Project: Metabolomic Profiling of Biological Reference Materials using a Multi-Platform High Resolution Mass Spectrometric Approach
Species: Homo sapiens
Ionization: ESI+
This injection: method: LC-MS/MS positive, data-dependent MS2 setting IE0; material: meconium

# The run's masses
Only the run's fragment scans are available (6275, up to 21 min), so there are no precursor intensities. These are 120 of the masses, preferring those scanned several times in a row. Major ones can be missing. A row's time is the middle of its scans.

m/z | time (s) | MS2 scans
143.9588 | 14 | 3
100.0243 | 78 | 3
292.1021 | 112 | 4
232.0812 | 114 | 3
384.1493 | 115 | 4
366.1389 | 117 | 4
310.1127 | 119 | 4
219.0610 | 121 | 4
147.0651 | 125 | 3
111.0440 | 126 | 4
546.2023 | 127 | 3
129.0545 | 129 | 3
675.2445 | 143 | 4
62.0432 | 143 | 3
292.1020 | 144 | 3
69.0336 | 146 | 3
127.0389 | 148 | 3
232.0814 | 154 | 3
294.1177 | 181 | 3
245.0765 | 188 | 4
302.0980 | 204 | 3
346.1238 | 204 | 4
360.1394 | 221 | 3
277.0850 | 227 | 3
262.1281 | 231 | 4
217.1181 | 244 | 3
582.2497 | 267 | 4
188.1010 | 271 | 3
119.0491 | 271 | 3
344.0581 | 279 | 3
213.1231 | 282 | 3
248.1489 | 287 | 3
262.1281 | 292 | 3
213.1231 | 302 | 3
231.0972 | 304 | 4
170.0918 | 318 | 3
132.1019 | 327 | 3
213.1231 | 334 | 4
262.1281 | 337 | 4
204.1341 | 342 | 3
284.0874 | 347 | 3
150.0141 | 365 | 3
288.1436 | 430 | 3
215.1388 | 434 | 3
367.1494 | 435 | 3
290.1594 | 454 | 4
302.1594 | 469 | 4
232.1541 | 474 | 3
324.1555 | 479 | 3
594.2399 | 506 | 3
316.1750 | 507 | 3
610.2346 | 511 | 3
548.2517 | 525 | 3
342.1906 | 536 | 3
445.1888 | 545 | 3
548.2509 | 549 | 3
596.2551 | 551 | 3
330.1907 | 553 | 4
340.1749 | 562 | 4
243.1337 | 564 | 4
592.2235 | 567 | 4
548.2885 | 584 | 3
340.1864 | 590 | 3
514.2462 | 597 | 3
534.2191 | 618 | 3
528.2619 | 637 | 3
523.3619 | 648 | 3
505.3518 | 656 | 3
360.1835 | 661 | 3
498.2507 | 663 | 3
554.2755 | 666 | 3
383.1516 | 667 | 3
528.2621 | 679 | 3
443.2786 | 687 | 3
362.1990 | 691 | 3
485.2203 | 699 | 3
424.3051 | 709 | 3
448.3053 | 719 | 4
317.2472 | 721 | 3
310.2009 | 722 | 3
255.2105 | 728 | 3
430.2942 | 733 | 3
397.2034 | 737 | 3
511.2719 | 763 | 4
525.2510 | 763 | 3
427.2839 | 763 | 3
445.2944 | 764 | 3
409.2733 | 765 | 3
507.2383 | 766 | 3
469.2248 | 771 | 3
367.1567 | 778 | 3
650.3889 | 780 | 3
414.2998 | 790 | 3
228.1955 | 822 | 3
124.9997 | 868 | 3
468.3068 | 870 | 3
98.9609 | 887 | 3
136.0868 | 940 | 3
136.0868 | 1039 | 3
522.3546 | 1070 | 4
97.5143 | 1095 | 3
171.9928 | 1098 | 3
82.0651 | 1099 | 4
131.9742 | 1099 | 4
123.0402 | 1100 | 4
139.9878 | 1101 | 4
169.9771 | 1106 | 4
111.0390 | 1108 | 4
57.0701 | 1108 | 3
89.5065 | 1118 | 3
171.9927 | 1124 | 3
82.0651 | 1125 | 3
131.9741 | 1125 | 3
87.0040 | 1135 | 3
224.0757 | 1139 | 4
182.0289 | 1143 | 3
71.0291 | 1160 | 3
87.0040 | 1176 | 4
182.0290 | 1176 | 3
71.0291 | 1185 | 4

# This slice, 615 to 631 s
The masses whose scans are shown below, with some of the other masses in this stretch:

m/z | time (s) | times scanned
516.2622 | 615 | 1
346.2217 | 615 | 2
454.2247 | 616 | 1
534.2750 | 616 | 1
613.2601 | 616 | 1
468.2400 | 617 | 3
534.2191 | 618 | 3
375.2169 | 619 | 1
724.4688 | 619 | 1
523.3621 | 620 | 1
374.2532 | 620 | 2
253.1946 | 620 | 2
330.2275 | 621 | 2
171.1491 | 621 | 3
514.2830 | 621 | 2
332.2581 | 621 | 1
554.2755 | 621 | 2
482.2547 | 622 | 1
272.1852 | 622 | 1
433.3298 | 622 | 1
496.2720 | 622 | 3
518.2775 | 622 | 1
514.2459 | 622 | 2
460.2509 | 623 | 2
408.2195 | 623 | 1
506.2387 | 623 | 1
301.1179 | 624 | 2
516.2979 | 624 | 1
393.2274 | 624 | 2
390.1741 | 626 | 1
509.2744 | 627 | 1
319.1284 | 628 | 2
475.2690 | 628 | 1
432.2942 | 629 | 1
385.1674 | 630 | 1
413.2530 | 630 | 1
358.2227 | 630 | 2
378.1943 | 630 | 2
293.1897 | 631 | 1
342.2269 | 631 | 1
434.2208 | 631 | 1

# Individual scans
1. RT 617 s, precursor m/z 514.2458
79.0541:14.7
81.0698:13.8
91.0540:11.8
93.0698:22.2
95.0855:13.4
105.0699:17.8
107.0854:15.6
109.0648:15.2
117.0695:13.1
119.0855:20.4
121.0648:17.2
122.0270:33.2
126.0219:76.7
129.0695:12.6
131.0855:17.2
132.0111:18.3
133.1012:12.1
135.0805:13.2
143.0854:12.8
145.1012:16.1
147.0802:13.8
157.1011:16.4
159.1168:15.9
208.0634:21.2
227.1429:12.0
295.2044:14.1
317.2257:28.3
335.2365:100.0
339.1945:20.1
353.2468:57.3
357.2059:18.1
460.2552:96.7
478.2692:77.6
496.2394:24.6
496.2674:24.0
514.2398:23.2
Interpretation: Ion formula C25H40NO8S+; adduct and structure open. Possibly formed in the source.
Fragment ions: 79.0541 = C6H7+; 81.0698 = C6H9+; 91.0540 = C7H7+; 93.0698 = C7H9+; 95.0855 = C7H11+; 105.0699 = C8H9+; 107.0854 = C8H11+; 109.0648 = C7H9O+; 117.0695 = C9H9+; 119.0855 = C9H11+; 121.0648 = C8H9O+; 122.0270 = C3H8NO2S+; 126.0219 = C2H8NO3S+; 129.0695 = C10H9+; 131.0855 = C10H11+; 132.0111 = C4H6NO2S+; 133.1012 = C10H13+; 135.0805 = C9H11O+; 143.0854 = C11H11+; 145.1012 = C11H13+; 147.0802 = C10H11O+; 157.1011 = C12H13+; 159.1168 = C12H15+; 208.0634 = C7H14NO4S+; 227.1429 = C16H19O+; 295.2044 = C21H27O+; 317.2257 = C24H29+; 335.2365 = C24H31O+; 339.1945 = C22H27O3+; 353.2468 = C24H33O2+; 357.2059 = C22H29O4+

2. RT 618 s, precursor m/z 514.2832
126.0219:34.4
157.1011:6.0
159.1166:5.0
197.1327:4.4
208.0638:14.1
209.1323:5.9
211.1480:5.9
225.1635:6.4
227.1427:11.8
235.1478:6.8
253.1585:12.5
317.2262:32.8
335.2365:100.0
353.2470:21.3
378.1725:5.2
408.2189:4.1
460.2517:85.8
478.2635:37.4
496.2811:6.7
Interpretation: Tentatively 7-oxo-taurodeoxycholate, CC(CCC(=O)NCCS(=O)(=O)O)C1CCC2C3C(=O)CC4CC(O)CCC4(C)C3CC(O)C12C or a related isomer (C26H43NO7S, [M+H]+). Likely class: Steroids and steroid derivatives.
Fragment ions: 126.0219 = C2H8NO3S+; 157.1011 = C12H13+; 159.1166 = C12H15+; 197.1327 = C15H17+; 208.0638 = C7H14NO4S+; 209.1323 = C16H17+; 211.1480 = C16H19+; 225.1635 = C17H21+; 227.1427 = C16H19O+; 235.1478 = C18H19+; 253.1585 = C18H21O+; 317.2262 = C24H29+; 335.2365 = C24H31O+; 353.2470 = C24H33O2+; 408.2189 = C22H34NO4S+; 460.2517 = C26H38NO4S+ (loss of 3 H2O); 478.2635 = C26H40NO5S+ (loss of 2 H2O)
Candidates for C26H43NO7S [M+H]+, with the chance of each: 7-oxo-taurodeoxycholate, CC(CCC(=O)NCCS(=O)(=O)O)C1CCC2C3C(=O)CC4CC(O)CCC4(C)C3CC(O)C12C: 0.33; other: 0.67

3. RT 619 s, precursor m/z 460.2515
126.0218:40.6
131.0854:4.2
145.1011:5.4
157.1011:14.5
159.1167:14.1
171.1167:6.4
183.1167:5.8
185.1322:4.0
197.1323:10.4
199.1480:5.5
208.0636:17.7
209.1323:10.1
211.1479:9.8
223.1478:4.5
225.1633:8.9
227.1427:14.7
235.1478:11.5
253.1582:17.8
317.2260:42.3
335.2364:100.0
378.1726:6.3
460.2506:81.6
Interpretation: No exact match. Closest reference: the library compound, CC(CCC(=O)NCCS(=O)(=O)O)C1CCC2C3C(O)CC4CC(=O)CCC4(C)C3CC(O)C12C ([M+H-2H2O]+ 478.2622), shifted by -18.0106 (-H2O). Ion formula C26H38NO4S+. Treat the relationship as a lead only.
Fragment ions: 126.0218 = C2H8NO3S+; 145.1011 = C11H13+; 157.1011 = C12H13+; 159.1167 = C12H15+; 171.1167 = C13H15+; 183.1167 = C14H15+; 185.1322 = C14H17+; 197.1323 = C15H17+; 199.1480 = C15H19+; 208.0636 = C7H14NO4S+; 209.1323 = C16H17+; 211.1479 = C16H19+; 223.1478 = C17H19+; 225.1633 = C17H21+; 227.1427 = C16H19O+; 235.1478 = C18H19+; 253.1582 = C18H21O+; 317.2260 = C24H29+; 335.2364 = C24H31O+; 460.2506 = C26H38NO4S+ precursor

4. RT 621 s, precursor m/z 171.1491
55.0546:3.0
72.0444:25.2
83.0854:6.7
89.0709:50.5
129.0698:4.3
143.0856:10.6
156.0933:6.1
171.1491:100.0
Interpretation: Ion C9H19N2O+, likely [M+H]+ of C9H18N2O; structure open.
Fragment ions: 55.0546 = C4H7+; 72.0444 = C3H6NO+ (loss of C6H13N); 83.0854 = C6H11+ (loss of C3H8N2O); 89.0709 = C3H9N2O+ (loss of C6H10); 171.1491 = C9H19N2O+ precursor
Candidates for C9H18N2O [M+H]+, with the chance of each: 3-Cyclohexyl-1,1-dimethylurea, CN(C)C(=O)NC1CCCCC1: 0.36; other: 0.64

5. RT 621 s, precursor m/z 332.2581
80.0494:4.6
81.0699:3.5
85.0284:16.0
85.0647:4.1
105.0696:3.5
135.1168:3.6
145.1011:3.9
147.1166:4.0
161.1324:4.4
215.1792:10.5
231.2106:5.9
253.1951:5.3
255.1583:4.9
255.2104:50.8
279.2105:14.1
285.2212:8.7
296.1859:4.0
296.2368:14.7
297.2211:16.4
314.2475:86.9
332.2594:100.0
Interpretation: Ion formula C21H34NO2+; adduct and structure open. Likely class: Steroids and steroid derivatives.
Fragment ions: 80.0494 = C5H6N+; 81.0699 = C6H9+; 85.0284 = C4H5O2+; 85.0647 = C5H9O+; 105.0696 = C8H9+; 135.1168 = C10H15+; 145.1011 = C11H13+; 147.1166 = C11H15+; 161.1324 = C12H17+; 215.1792 = C16H23+; 231.2106 = C17H27+; 253.1951 = C19H25+; 255.2104 = C19H27+ (loss of C2H7NO2); 279.2105 = C21H27+ (loss of 2 H2O + NH3); 285.2212 = C20H29O+ (loss of CH5NO); 296.2368 = C21H30N+ (loss of 2 H2O); 297.2211 = C21H29O+ (loss of H2O + NH3); 314.2475 = C21H32NO+ (loss of H2O); 332.2594 = C21H34NO2+ precursor

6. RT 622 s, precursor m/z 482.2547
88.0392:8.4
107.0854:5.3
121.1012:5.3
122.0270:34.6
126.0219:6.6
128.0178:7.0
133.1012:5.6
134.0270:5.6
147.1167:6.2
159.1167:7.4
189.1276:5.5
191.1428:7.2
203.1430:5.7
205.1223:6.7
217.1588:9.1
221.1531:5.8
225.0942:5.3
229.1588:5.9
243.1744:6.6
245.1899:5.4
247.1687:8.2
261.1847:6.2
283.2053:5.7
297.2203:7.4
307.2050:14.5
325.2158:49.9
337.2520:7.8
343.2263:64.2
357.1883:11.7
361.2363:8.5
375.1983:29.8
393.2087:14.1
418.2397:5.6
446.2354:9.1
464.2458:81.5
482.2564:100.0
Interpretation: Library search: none. Ranked ion formulas (unconfirmed): C25H40NO6S+, score 0.62. Assuming C25H40NO6S+: fragments: 464.2458 C25H38NO5S+, 446.2354 C25H36NO4S+, 418.2397 C24H36NO3S+, 393.2087 C22H33O4S+, 375.1983 C22H31O3S+, 361.2363 C22H33O4+, 357.1883 C22H29O2S+, 343.2263 C22H31O3+, 337.2520 C24H33O+, 325.2158 C22H29O2+, 307.2050 C22H27O+, 297.2203 C21H29O+, 283.2053 C20H27O+, 261.1847 C17H25O2+, 247.1687 C16H23O2+, 245.1899 C17H25O+, 243.1744 C17H23O+, 229.1588 C16H21O+, 225.0942 C12H17O2S+, 221.1531 C14H21O2+, 217.1588 C15H21O+, 205.1223 C13H17O2+, 203.1430 C14H19O+, 191.1428 C13H19O+, 189.1276 C13H17O+, 159.1167 C12H15+, 147.1167 C11H15+, 134.0270 C4H8NO2S+, 133.1012 C10H13+, 126.0219 C2H8NO3S+, 122.0270 C3H8NO2S+, 121.1012 C9H13+, 107.0854 C8H11+, 88.0392 C3H6NO2+. Precursor loses H2O to 464.2458.

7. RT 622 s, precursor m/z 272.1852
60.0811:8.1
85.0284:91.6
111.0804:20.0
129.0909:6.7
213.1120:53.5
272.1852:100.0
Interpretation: acylcarnitine; CAR 7:1; C14H25NO4; [M+H]+. Double-bond position and branching are not determined.
Fragment ions: 60.0811 = C3H10N+; 85.0284 = C4H5O2+; 111.0804 = C7H11O+; 129.0909 = C7H13O2+; 213.1120 = C11H17O4+ (loss of C3H9N); 272.1852 = C14H26NO4+ precursor

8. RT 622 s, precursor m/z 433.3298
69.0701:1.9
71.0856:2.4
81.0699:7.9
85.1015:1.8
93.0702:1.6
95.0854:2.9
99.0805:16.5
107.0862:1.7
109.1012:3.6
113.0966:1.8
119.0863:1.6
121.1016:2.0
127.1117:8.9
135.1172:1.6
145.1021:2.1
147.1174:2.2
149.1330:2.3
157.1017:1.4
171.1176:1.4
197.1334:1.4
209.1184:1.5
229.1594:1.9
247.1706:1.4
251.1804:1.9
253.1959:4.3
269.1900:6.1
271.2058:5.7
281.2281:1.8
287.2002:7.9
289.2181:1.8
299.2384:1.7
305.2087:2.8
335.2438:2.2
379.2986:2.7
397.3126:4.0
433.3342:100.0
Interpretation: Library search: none. Ranked ion formulas (unconfirmed): C27H45O4+, score 0.45. Precursor loses 3 H2O to 379.2986. Small ions: 157.1017 C12H13+, 149.1330 C11H17+, 147.1174 C11H15+, 135.1172 C10H15+, 127.1117 C8H15O+, 121.1016 C9H13+, 113.0966 C7H13O+, 109.1012 C8H13+, 107.0862 C8H11+, 99.0805 C6H11O+, 95.0854 C7H11+, 93.0702 C7H9+, 85.1015 C6H13+, 81.0699 C6H9+, 71.0856 C5H11+, 69.0701 C5H9+.

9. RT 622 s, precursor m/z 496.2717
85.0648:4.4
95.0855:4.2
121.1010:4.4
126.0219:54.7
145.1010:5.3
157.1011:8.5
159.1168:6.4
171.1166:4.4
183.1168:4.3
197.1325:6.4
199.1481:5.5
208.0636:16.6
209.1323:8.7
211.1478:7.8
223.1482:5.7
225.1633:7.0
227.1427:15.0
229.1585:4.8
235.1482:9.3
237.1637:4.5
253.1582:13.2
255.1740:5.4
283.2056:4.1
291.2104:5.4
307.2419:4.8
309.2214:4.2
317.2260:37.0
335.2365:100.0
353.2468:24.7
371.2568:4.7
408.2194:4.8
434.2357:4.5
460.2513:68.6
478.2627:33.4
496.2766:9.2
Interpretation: Ion formula C26H42NO6S+; adduct and structure open. Likely class: Steroids and steroid derivatives.
Fragment ions: 85.0648 = C5H9O+; 95.0855 = C7H11+; 121.1010 = C9H13+; 126.0219 = C2H8NO3S+; 145.1010 = C11H13+; 157.1011 = C12H13+; 159.1168 = C12H15+; 171.1166 = C13H15+; 183.1168 = C14H15+; 197.1325 = C15H17+; 199.1481 = C15H19+; 208.0636 = C7H14NO4S+; 209.1323 = C16H17+; 211.1478 = C16H19+; 223.1482 = C17H19+; 225.1633 = C17H21+; 227.1427 = C16H19O+; 229.1585 = C16H21O+; 235.1482 = C18H19+; 237.1637 = C18H21+; 253.1582 = C18H21O+; 255.1740 = C18H23O+; 283.2056 = C20H27O+; 307.2419 = C23H31+; 309.2214 = C22H29O+; 317.2260 = C24H29+; 335.2365 = C24H31O+; 353.2468 = C24H33O2+; 371.2568 = C24H35O3+; 408.2194 = C22H34NO4S+ (loss of C4H8O2); 434.2357 = C24H36NO4S+ (loss of C2H6O2); 460.2513 = C26H38NO4S+ (loss of 2 H2O); 478.2627 = C26H40NO5S+ (loss of H2O); 496.2766 = C26H42NO6S+ precursor

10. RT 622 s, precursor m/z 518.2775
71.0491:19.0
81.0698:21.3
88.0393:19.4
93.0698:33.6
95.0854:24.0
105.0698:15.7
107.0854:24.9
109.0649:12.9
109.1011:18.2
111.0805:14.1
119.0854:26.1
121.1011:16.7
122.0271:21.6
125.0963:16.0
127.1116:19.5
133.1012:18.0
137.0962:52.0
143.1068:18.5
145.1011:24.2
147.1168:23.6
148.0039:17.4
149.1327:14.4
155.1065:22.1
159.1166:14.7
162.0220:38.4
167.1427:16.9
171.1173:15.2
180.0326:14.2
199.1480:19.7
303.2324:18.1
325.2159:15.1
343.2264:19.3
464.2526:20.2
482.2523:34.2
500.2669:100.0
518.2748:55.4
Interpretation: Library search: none. Formula: undetermined. Precursor loses H2O to 500.2669. Small ions: 171.1173 C13H15+, 167.1427 C11H19O+, 159.1166 C12H15+, 155.1065 C9H15O2+, 149.1327 C11H17+, 147.1168 C11H15+, 145.1011 C11H13+, 143.1068 C8H15O2+, 137.0962 C9H13O+, 133.1012 C10H13+, 127.1116 C8H15O+, 125.0963 C8H13O+, 121.1011 C9H13+, 119.0854 C9H11+, 111.0805 C7H11O+, 109.1011 C8H13+, 109.0649 C7H9O+, 107.0854 C8H11+, 105.0698 C8H9+, 95.0854 C7H11+, 93.0698 C7H9+, 88.0393 C3H6NO2+, 81.0698 C6H9+, 71.0491 C4H7O+.

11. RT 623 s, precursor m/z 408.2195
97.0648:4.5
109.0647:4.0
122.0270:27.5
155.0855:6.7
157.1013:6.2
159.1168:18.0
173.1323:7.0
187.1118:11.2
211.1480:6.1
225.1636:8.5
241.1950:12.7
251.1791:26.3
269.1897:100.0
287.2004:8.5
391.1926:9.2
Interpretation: Ion C22H34NO4S+, likely [M+H]+ of C22H33NO4S; structure open.
Fragment ions: 97.0648 = C6H9O+; 109.0647 = C7H9O+; 122.0270 = C3H8NO2S+; 155.0855 = C12H11+; 157.1013 = C12H13+; 159.1168 = C12H15+; 173.1323 = C13H17+; 187.1118 = C13H15O+; 211.1480 = C16H19+; 225.1636 = C17H21+; 241.1950 = C18H25+; 251.1791 = C19H23+; 269.1897 = C19H25O+; 287.2004 = C19H27O2+; 391.1926 = C22H31O4S+ (loss of NH3)

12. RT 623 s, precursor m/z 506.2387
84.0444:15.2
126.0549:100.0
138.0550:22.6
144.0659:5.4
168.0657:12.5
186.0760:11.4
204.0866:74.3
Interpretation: Ion formula probably C26H36NO9+.
Fragment ions: 84.0444 = C4H6NO+; 126.0549 = C6H8NO2+; 138.0550 = C7H8NO2+; 144.0659 = C6H10NO3+; 168.0657 = C8H10NO3+; 186.0760 = C8H12NO4+; 204.0866 = C8H14NO5+

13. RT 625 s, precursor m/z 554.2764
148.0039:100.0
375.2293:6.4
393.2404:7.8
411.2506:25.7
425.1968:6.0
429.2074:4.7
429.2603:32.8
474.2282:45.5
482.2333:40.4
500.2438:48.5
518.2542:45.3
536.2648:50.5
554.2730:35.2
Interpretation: Ion C26H45NNaO8S+, likely [M+Na]+ of C26H45NO8S; structure open. Likely class: Steroids and steroid derivatives.
Fragment ions: 148.0039 = C2H7NNaO3S+; 425.1968 = C20H34NaO6S+; 429.2603 = C24H38NaO5+; 536.2648 = C26H43NNaO7S+ (loss of H2O); 554.2730 = C26H45NNaO8S+ precursor
Candidates for C26H45NO8S [M+Na]+, with the chance of each: CC(CCC(=O)NCCS(=O)(=O)O)C1CCC2C3C(O)C(O)C4CC(O)CCC4(C)C3CC(O)C12C (in silico): 0.08; CC(CCC(=O)NCCS(=O)(=O)O)C1CCC2C3C(O)CC4C(O)C(O)CCC4(C)C3CC(O)C12C: 0.04; other: 0.88

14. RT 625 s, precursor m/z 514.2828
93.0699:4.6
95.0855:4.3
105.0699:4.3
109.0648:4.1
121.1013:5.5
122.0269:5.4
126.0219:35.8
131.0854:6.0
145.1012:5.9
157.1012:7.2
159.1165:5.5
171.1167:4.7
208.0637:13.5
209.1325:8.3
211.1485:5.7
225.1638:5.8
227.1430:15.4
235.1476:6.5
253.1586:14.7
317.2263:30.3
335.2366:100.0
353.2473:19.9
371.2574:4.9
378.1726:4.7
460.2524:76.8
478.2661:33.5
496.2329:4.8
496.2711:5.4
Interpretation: Tentatively 7-oxo-taurodeoxycholate, CC(CCC(=O)NCCS(=O)(=O)O)C1CCC2C3C(=O)CC4CC(O)CCC4(C)C3CC(O)C12C or a related isomer (C26H43NO7S, [M+H]+). Likely class: Steroids and steroid derivatives.
Fragment ions: 93.0699 = C7H9+; 95.0855 = C7H11+; 105.0699 = C8H9+; 109.0648 = C7H9O+; 121.1013 = C9H13+; 122.0269 = C3H8NO2S+; 126.0219 = C2H8NO3S+; 131.0854 = C10H11+; 145.1012 = C11H13+; 157.1012 = C12H13+; 159.1165 = C12H15+; 171.1167 = C13H15+; 208.0637 = C7H14NO4S+; 209.1325 = C16H17+; 211.1485 = C16H19+; 225.1638 = C17H21+; 227.1430 = C16H19O+; 235.1476 = C18H19+; 253.1586 = C18H21O+; 317.2263 = C24H29+; 335.2366 = C24H31O+; 353.2473 = C24H33O2+; 371.2574 = C24H35O3+; 460.2524 = C26H38NO4S+ (loss of 3 H2O); 496.2711 = C26H42NO6S+ (loss of H2O)
Candidates for C26H43NO7S [M+H]+, with the chance of each: 7-oxo-taurodeoxycholate, CC(CCC(=O)NCCS(=O)(=O)O)C1CCC2C3C(=O)CC4CC(O)CCC4(C)C3CC(O)C12C: 0.33; other: 0.67

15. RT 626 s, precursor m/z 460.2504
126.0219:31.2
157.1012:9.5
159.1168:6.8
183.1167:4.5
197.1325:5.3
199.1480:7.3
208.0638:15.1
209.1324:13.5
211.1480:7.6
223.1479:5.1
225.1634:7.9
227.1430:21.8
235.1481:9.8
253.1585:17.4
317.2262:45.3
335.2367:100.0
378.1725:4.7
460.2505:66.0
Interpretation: Ion formula probably C26H38NO4S+. Possibly formed in the source.
Fragment ions: 126.0219 = C2H8NO3S+; 157.1012 = C12H13+; 159.1168 = C12H15+; 183.1167 = C14H15+; 197.1325 = C15H17+; 199.1480 = C15H19+; 208.0638 = C7H14NO4S+; 209.1324 = C16H17+; 211.1480 = C16H19+; 223.1479 = C17H19+; 225.1634 = C17H21+; 227.1430 = C16H19O+; 235.1481 = C18H19+; 253.1585 = C18H21O+; 317.2262 = C24H29+; 335.2367 = C24H31O+; 378.1725 = C20H28NO4S+ (loss of C6H10); 460.2505 = C26H38NO4S+ precursor

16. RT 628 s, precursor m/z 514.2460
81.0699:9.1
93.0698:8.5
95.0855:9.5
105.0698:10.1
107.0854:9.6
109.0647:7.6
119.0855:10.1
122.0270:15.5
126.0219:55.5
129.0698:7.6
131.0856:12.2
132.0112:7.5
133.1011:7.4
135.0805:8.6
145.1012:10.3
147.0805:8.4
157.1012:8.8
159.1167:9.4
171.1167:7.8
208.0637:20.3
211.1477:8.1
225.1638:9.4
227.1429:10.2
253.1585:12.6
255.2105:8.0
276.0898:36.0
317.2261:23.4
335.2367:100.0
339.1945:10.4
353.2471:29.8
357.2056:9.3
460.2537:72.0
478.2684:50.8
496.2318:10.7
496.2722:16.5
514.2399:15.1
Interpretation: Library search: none. Formula: undetermined. Precursor loses HCl to 478.2684. Small ions: 171.1167 C13H15+, 159.1167 C12H15+, 157.1012 C12H13+, 145.1012 C11H13+, 135.0805 C9H11O+, 133.1011 C10H13+, 131.0856 C10H11+, 129.0698 C10H9+, 119.0855 C9H11+, 109.0647 C7H9O+, 107.0854 C8H11+, 105.0698 C8H9+, 95.0855 C7H11+, 93.0698 C7H9+, 81.0699 C6H9+.

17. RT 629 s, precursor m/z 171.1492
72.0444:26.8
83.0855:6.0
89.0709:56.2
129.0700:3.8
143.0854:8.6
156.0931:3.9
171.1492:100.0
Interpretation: Ion C9H19N2O+, likely [M+H]+ of C9H18N2O; structure open.
Fragment ions: 72.0444 = C3H6NO+ (loss of C6H13N); 83.0855 = C6H11+ (loss of C3H8N2O); 89.0709 = C3H9N2O+ (loss of C6H10); 171.1492 = C9H19N2O+ precursor
Candidates for C9H18N2O [M+H]+, with the chance of each: 3-Cyclohexyl-1,1-dimethylurea, CN(C)C(=O)NC1CCCCC1: 0.36; other: 0.64

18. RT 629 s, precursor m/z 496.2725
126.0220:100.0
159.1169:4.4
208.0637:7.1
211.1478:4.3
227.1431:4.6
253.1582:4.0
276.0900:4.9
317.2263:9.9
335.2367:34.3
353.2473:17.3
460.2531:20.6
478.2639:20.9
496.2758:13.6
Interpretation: Ion formula C26H42NO6S+; adduct and structure open. Likely class: Steroids and steroid derivatives.
Fragment ions: 126.0220 = C2H8NO3S+; 159.1169 = C12H15+; 208.0637 = C7H14NO4S+; 211.1478 = C16H19+; 227.1431 = C16H19O+; 253.1582 = C18H21O+; 276.0900 = C11H18NO5S+; 317.2263 = C24H29+; 335.2367 = C24H31O+; 353.2473 = C24H33O2+; 460.2531 = C26H38NO4S+ (loss of 2 H2O); 478.2639 = C26H40NO5S+ (loss of H2O); 496.2758 = C26H42NO6S+ precursor

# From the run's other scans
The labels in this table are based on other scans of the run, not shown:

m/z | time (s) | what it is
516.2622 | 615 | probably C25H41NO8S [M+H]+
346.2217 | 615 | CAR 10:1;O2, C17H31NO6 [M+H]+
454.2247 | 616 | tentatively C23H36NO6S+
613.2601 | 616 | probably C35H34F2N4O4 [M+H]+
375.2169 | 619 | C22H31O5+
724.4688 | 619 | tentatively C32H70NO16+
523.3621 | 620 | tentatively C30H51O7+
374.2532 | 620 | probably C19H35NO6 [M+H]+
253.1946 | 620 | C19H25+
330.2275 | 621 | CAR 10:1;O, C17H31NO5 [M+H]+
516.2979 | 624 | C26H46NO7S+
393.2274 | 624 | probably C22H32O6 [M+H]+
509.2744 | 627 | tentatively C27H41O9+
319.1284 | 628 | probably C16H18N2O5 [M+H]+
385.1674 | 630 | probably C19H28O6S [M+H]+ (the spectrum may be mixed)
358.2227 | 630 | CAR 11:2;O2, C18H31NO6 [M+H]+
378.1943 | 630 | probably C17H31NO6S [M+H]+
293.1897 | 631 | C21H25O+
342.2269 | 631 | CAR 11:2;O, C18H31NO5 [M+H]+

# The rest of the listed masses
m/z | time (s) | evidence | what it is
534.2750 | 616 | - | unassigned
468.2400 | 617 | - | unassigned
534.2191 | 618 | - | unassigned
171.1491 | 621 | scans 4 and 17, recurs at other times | probably C9H18N2O [M+H]+ (perhaps background, or a peak's tail)
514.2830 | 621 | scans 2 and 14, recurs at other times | tentatively 7-oxo-taurodeoxycholate or an isomer, C26H43NO7S [M+H]+ (perhaps background, or a peak's tail)
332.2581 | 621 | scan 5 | C21H34NO2+
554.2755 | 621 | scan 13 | probably C26H45NO8S [M+Na]+
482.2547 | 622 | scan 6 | unassigned
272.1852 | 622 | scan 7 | CAR 7:1, C14H25NO4 [M+H]+
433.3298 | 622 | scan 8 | unassigned
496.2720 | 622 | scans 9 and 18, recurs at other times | C26H42NO6S+ (perhaps background, or a peak's tail)
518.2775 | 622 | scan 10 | unassigned
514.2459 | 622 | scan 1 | probably C25H40NO8S+
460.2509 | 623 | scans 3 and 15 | C26H38NO4S+
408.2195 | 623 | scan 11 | probably C22H33NO4S [M+H]+
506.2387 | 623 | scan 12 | tentatively C26H36NO9+
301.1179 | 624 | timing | probably [M+H-H2O]+ of the molecule that gives 319.1284 (C16H18N2O5)
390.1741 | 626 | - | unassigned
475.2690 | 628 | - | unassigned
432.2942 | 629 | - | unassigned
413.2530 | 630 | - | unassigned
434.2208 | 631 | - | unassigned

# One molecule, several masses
- At 628 s, 2 masses probably come from one molecule, C16H18N2O5: 319.1284 [M+H]+ and 301.1179 [M+H-H2O]+.